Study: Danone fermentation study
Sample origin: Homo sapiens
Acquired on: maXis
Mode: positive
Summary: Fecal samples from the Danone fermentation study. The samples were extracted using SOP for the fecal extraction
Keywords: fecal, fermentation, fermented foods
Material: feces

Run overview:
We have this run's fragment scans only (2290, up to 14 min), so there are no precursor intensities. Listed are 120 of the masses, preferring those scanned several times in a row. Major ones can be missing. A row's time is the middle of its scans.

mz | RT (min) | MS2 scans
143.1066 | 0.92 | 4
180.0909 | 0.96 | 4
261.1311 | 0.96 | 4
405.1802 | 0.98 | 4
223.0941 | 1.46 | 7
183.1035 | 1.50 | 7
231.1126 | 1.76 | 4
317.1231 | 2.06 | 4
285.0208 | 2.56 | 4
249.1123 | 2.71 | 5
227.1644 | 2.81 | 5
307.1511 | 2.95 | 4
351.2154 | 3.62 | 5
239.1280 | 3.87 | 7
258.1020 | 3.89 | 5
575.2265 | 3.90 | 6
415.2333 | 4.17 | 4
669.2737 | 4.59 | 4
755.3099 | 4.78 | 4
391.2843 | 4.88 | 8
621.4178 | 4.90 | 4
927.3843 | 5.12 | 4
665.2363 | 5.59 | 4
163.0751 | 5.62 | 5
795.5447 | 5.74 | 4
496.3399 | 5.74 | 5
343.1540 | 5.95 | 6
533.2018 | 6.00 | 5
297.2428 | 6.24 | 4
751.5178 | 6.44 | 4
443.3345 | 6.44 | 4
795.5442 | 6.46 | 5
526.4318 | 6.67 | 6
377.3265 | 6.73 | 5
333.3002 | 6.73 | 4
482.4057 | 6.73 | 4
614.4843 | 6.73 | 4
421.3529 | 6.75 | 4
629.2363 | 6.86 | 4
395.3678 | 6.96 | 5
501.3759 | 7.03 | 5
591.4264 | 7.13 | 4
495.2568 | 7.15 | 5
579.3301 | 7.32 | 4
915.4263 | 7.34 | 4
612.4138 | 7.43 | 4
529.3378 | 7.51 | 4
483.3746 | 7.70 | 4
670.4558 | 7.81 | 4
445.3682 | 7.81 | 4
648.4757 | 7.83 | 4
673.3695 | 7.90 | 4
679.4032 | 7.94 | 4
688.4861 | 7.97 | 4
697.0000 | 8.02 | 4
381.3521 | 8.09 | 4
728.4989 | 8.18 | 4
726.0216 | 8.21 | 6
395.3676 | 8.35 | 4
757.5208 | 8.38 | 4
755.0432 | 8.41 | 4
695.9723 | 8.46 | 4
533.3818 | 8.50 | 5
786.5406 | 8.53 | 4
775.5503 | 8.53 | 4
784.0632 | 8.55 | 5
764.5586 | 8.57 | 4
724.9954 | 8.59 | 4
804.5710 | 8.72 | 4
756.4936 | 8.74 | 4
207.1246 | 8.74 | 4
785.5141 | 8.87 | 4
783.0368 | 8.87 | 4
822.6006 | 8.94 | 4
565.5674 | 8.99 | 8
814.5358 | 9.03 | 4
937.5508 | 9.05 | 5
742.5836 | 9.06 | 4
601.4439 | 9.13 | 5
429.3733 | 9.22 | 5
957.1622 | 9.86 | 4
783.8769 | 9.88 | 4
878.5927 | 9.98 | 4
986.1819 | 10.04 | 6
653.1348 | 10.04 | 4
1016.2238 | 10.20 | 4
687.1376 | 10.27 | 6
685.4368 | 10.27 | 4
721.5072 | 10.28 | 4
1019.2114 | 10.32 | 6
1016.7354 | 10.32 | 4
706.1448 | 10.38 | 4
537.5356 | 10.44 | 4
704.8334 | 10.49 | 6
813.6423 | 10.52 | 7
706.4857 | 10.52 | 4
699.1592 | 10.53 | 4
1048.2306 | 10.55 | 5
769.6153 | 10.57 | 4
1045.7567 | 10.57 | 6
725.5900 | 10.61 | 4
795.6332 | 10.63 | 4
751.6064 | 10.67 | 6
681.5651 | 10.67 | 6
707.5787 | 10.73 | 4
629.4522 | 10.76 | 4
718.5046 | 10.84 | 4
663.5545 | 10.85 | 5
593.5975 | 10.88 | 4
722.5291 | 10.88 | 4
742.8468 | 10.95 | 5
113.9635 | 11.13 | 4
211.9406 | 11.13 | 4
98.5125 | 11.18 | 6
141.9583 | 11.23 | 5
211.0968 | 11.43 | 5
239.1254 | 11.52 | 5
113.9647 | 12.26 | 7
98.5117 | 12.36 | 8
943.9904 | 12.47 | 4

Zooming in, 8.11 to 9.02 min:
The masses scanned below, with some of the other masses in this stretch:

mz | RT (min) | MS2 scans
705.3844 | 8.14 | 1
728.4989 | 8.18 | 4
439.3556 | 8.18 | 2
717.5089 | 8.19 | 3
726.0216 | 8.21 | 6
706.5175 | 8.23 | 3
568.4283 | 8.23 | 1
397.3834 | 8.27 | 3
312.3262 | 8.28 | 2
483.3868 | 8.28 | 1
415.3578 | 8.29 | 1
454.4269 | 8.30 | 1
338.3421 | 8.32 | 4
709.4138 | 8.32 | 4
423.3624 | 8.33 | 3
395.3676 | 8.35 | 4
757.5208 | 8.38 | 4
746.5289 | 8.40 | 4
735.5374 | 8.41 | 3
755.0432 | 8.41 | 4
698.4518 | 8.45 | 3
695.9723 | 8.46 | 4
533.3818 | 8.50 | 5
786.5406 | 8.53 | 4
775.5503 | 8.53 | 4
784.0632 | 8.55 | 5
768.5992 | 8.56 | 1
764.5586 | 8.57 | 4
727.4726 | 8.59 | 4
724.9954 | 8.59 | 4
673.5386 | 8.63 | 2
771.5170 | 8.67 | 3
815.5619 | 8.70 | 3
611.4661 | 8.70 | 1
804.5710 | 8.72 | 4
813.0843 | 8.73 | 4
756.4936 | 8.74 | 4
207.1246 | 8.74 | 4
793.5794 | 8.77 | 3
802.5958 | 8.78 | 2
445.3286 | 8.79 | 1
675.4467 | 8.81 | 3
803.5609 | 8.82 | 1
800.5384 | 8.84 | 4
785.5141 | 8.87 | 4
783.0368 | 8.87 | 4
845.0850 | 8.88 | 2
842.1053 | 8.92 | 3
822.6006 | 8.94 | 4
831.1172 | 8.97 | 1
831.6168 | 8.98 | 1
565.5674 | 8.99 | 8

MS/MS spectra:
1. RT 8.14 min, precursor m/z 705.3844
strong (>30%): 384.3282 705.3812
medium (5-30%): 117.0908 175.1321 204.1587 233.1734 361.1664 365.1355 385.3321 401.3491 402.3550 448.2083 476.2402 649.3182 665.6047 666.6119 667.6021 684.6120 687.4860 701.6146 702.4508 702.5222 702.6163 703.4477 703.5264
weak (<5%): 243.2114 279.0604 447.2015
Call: Ion formula probably C36H58NaO12+. This scan alone may not settle the call.

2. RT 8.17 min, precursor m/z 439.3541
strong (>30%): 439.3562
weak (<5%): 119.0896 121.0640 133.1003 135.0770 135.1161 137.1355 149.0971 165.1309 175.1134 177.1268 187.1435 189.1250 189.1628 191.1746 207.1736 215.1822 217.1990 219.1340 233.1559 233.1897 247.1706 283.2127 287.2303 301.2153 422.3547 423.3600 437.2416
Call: The ion is C30H47O2+. This scan alone may not settle the call.

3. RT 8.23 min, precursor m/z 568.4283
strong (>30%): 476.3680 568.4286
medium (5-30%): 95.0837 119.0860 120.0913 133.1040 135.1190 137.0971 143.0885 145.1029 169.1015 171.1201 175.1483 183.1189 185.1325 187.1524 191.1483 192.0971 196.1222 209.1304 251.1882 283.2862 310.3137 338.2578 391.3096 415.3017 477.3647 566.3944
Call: Precursor loses C3H9NO2 to 477.3647. Fragments with one fitting formula: 169.1015 C13H13+, 119.0860 C9H11+.

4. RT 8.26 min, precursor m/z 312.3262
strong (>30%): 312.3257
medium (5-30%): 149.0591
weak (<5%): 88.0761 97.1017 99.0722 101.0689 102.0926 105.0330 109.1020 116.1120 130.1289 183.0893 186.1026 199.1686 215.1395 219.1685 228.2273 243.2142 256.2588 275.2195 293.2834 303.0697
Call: Ion formula probably C20H42NO+. This scan alone may not settle the call.

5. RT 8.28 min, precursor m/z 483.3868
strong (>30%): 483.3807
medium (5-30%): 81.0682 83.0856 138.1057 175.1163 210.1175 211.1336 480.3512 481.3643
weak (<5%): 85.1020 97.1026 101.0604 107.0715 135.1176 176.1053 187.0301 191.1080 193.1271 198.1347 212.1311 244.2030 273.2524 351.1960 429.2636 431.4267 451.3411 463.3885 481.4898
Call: Fragments with one fitting formula: 135.1176 C10H15+, 101.0604 C5H9O2+, 83.0856 C6H11+.

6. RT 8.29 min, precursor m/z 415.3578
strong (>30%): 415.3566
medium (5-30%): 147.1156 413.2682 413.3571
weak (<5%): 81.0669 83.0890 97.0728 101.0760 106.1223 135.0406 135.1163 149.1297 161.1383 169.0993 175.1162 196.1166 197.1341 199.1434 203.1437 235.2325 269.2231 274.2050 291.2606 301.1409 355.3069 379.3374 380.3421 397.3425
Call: Ion formula probably C28H47O2+. This scan alone may not settle the call.

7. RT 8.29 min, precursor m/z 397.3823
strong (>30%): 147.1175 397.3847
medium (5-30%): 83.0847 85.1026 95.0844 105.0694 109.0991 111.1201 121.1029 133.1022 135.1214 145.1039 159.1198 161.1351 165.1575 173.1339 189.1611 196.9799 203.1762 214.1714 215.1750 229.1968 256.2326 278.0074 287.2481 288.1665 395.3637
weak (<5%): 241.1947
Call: Ion formula probably C29H49+.

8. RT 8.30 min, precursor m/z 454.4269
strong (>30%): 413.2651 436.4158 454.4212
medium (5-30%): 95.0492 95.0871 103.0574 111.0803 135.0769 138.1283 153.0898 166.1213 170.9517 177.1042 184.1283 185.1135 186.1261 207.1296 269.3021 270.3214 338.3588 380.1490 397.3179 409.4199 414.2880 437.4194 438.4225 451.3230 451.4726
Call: Precursor loses H2O to 436.4158. Fragments with one fitting formula: 138.1283 C9H16N+, 95.0492 C6H7O+.

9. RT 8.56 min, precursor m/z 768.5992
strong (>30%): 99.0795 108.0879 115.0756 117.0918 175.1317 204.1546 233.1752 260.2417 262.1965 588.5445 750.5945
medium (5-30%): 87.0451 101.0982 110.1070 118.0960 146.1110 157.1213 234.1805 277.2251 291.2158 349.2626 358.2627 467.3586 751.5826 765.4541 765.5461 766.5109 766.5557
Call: The ion is C44H82NO9+. This scan alone may not settle the call.

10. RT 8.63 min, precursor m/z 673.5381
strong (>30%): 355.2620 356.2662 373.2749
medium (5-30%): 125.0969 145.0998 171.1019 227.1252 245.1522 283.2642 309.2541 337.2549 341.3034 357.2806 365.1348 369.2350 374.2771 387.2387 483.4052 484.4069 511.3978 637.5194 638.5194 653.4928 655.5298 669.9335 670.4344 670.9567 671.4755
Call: Likely formula C42H72O6 ([M+H]+, ion C42H73O6+). Confidence 0.91. Likely class: Steroids and steroid derivatives. This scan alone may not settle the call.
Peak formulas, by exact mass:
  171.1019 = C9H15O3+
  245.1522 = C16H21O2+
  283.2642 = C18H35O2+
  341.3034 = C21H41O3+
  355.2620 = C24H35O2+
  373.2749 = C24H37O3+
  483.4052 = C29H55O5+
  511.3978 = C30H55O6+
  637.5194 = C42H69O4+
  655.5298 = C42H71O5+

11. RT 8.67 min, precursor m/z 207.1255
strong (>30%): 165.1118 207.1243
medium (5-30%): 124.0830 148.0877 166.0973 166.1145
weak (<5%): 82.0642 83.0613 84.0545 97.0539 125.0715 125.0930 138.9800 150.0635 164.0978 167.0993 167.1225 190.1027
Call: Fragments with one fitting formula: 125.0715 C6H9N2O+.

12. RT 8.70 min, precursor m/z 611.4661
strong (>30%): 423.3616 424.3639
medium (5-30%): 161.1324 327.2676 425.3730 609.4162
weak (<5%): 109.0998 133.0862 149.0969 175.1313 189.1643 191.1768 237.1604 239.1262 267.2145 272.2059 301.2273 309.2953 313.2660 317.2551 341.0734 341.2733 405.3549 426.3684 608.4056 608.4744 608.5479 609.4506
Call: Likely formula C39H62O5 ([M+H]+, ion C39H63O5+). Confidence 0.81. Likely class: Prenol lipids. This scan alone may not settle the call.
Peak formulas, by exact mass:
  161.1324 = C12H17+
  327.2676 = C23H35O+
  423.3616 = C30H47O+

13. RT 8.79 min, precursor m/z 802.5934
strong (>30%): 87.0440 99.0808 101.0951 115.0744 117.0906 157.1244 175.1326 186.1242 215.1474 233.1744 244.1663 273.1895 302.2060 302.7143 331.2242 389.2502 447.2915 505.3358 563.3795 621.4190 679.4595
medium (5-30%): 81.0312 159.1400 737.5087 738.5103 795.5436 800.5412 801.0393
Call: Fragments with one fitting formula: 99.0808 C6H11O+, 87.0440 C4H7O2+.

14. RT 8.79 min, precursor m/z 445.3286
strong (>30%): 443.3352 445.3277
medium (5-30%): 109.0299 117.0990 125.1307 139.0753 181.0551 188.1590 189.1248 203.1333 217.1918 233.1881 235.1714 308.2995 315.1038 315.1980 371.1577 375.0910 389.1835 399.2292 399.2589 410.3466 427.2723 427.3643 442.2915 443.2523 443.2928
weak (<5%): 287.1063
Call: Unknown.

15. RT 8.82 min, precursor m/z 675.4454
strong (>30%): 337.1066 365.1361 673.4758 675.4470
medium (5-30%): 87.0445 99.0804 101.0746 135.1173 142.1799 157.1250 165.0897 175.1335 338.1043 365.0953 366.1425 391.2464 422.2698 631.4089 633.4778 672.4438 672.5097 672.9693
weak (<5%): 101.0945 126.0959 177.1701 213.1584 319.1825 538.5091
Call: Fragments with one fitting formula: 135.1173 C10H15+, 99.0804 C6H11O+, 87.0445 C4H7O2+.

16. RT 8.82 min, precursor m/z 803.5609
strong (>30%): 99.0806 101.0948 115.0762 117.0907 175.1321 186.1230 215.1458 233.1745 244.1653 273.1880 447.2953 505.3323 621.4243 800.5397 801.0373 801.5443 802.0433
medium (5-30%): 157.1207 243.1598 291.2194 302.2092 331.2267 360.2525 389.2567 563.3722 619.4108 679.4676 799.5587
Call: Fragments with one fitting formula: 99.0806 C6H11O+.

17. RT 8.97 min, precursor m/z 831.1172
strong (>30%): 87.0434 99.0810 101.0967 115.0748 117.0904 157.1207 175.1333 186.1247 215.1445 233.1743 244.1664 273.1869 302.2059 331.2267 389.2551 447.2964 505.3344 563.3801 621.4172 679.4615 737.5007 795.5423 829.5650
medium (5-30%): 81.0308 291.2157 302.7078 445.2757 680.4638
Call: Fragments with one fitting formula: 101.0967 C6H13O+, 99.0810 C6H11O+, 87.0434 C4H7O2+.

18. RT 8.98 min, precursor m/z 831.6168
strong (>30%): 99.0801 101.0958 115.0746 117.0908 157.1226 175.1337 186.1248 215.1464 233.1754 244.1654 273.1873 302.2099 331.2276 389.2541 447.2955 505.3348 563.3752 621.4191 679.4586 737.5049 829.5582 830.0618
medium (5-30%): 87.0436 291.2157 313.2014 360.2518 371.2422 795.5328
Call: Fragments with one fitting formula: 157.1226 C9H17O2+, 87.0436 C4H7O2+.

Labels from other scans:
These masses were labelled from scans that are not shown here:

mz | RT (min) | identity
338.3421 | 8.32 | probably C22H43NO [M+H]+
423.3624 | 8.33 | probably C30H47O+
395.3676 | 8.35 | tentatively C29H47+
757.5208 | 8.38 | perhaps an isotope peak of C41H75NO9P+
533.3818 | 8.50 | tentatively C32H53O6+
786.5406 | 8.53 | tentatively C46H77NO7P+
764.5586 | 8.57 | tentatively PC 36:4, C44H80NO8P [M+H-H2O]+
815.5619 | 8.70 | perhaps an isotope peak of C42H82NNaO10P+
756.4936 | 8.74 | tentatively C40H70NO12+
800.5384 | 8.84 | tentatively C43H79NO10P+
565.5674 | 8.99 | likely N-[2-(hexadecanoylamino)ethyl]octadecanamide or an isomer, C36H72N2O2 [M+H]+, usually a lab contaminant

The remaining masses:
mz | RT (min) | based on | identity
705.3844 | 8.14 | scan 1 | tentatively C36H58NaO12+
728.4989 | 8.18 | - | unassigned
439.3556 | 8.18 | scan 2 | probably C30H47O2+
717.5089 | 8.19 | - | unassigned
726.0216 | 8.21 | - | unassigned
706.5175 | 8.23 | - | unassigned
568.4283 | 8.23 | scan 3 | unassigned
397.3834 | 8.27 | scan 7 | tentatively C29H49+
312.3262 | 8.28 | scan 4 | tentatively C20H42NO+
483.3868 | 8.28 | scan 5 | unassigned
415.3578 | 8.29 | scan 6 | tentatively C28H47O2+
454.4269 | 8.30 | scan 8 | unassigned
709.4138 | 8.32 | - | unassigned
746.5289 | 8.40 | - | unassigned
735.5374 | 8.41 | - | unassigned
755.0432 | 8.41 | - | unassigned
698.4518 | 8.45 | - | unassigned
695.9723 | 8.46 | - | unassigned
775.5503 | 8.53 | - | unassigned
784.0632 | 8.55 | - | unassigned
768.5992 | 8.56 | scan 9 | probably C44H82NO9+
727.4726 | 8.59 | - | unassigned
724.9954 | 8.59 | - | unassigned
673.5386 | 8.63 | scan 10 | probably C42H72O6 [M+H]+
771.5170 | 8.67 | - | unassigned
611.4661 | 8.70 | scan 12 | probably C39H62O5 [M+H]+
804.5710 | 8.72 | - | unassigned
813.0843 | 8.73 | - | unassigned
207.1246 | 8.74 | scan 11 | unassigned
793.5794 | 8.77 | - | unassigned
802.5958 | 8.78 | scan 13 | unassigned
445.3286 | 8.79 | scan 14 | unassigned
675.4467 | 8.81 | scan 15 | unassigned
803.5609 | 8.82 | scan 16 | unassigned
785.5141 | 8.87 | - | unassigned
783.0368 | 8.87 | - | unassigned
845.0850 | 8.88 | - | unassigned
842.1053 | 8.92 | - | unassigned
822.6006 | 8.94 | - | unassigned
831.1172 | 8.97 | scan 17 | unassigned
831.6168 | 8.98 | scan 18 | unassigned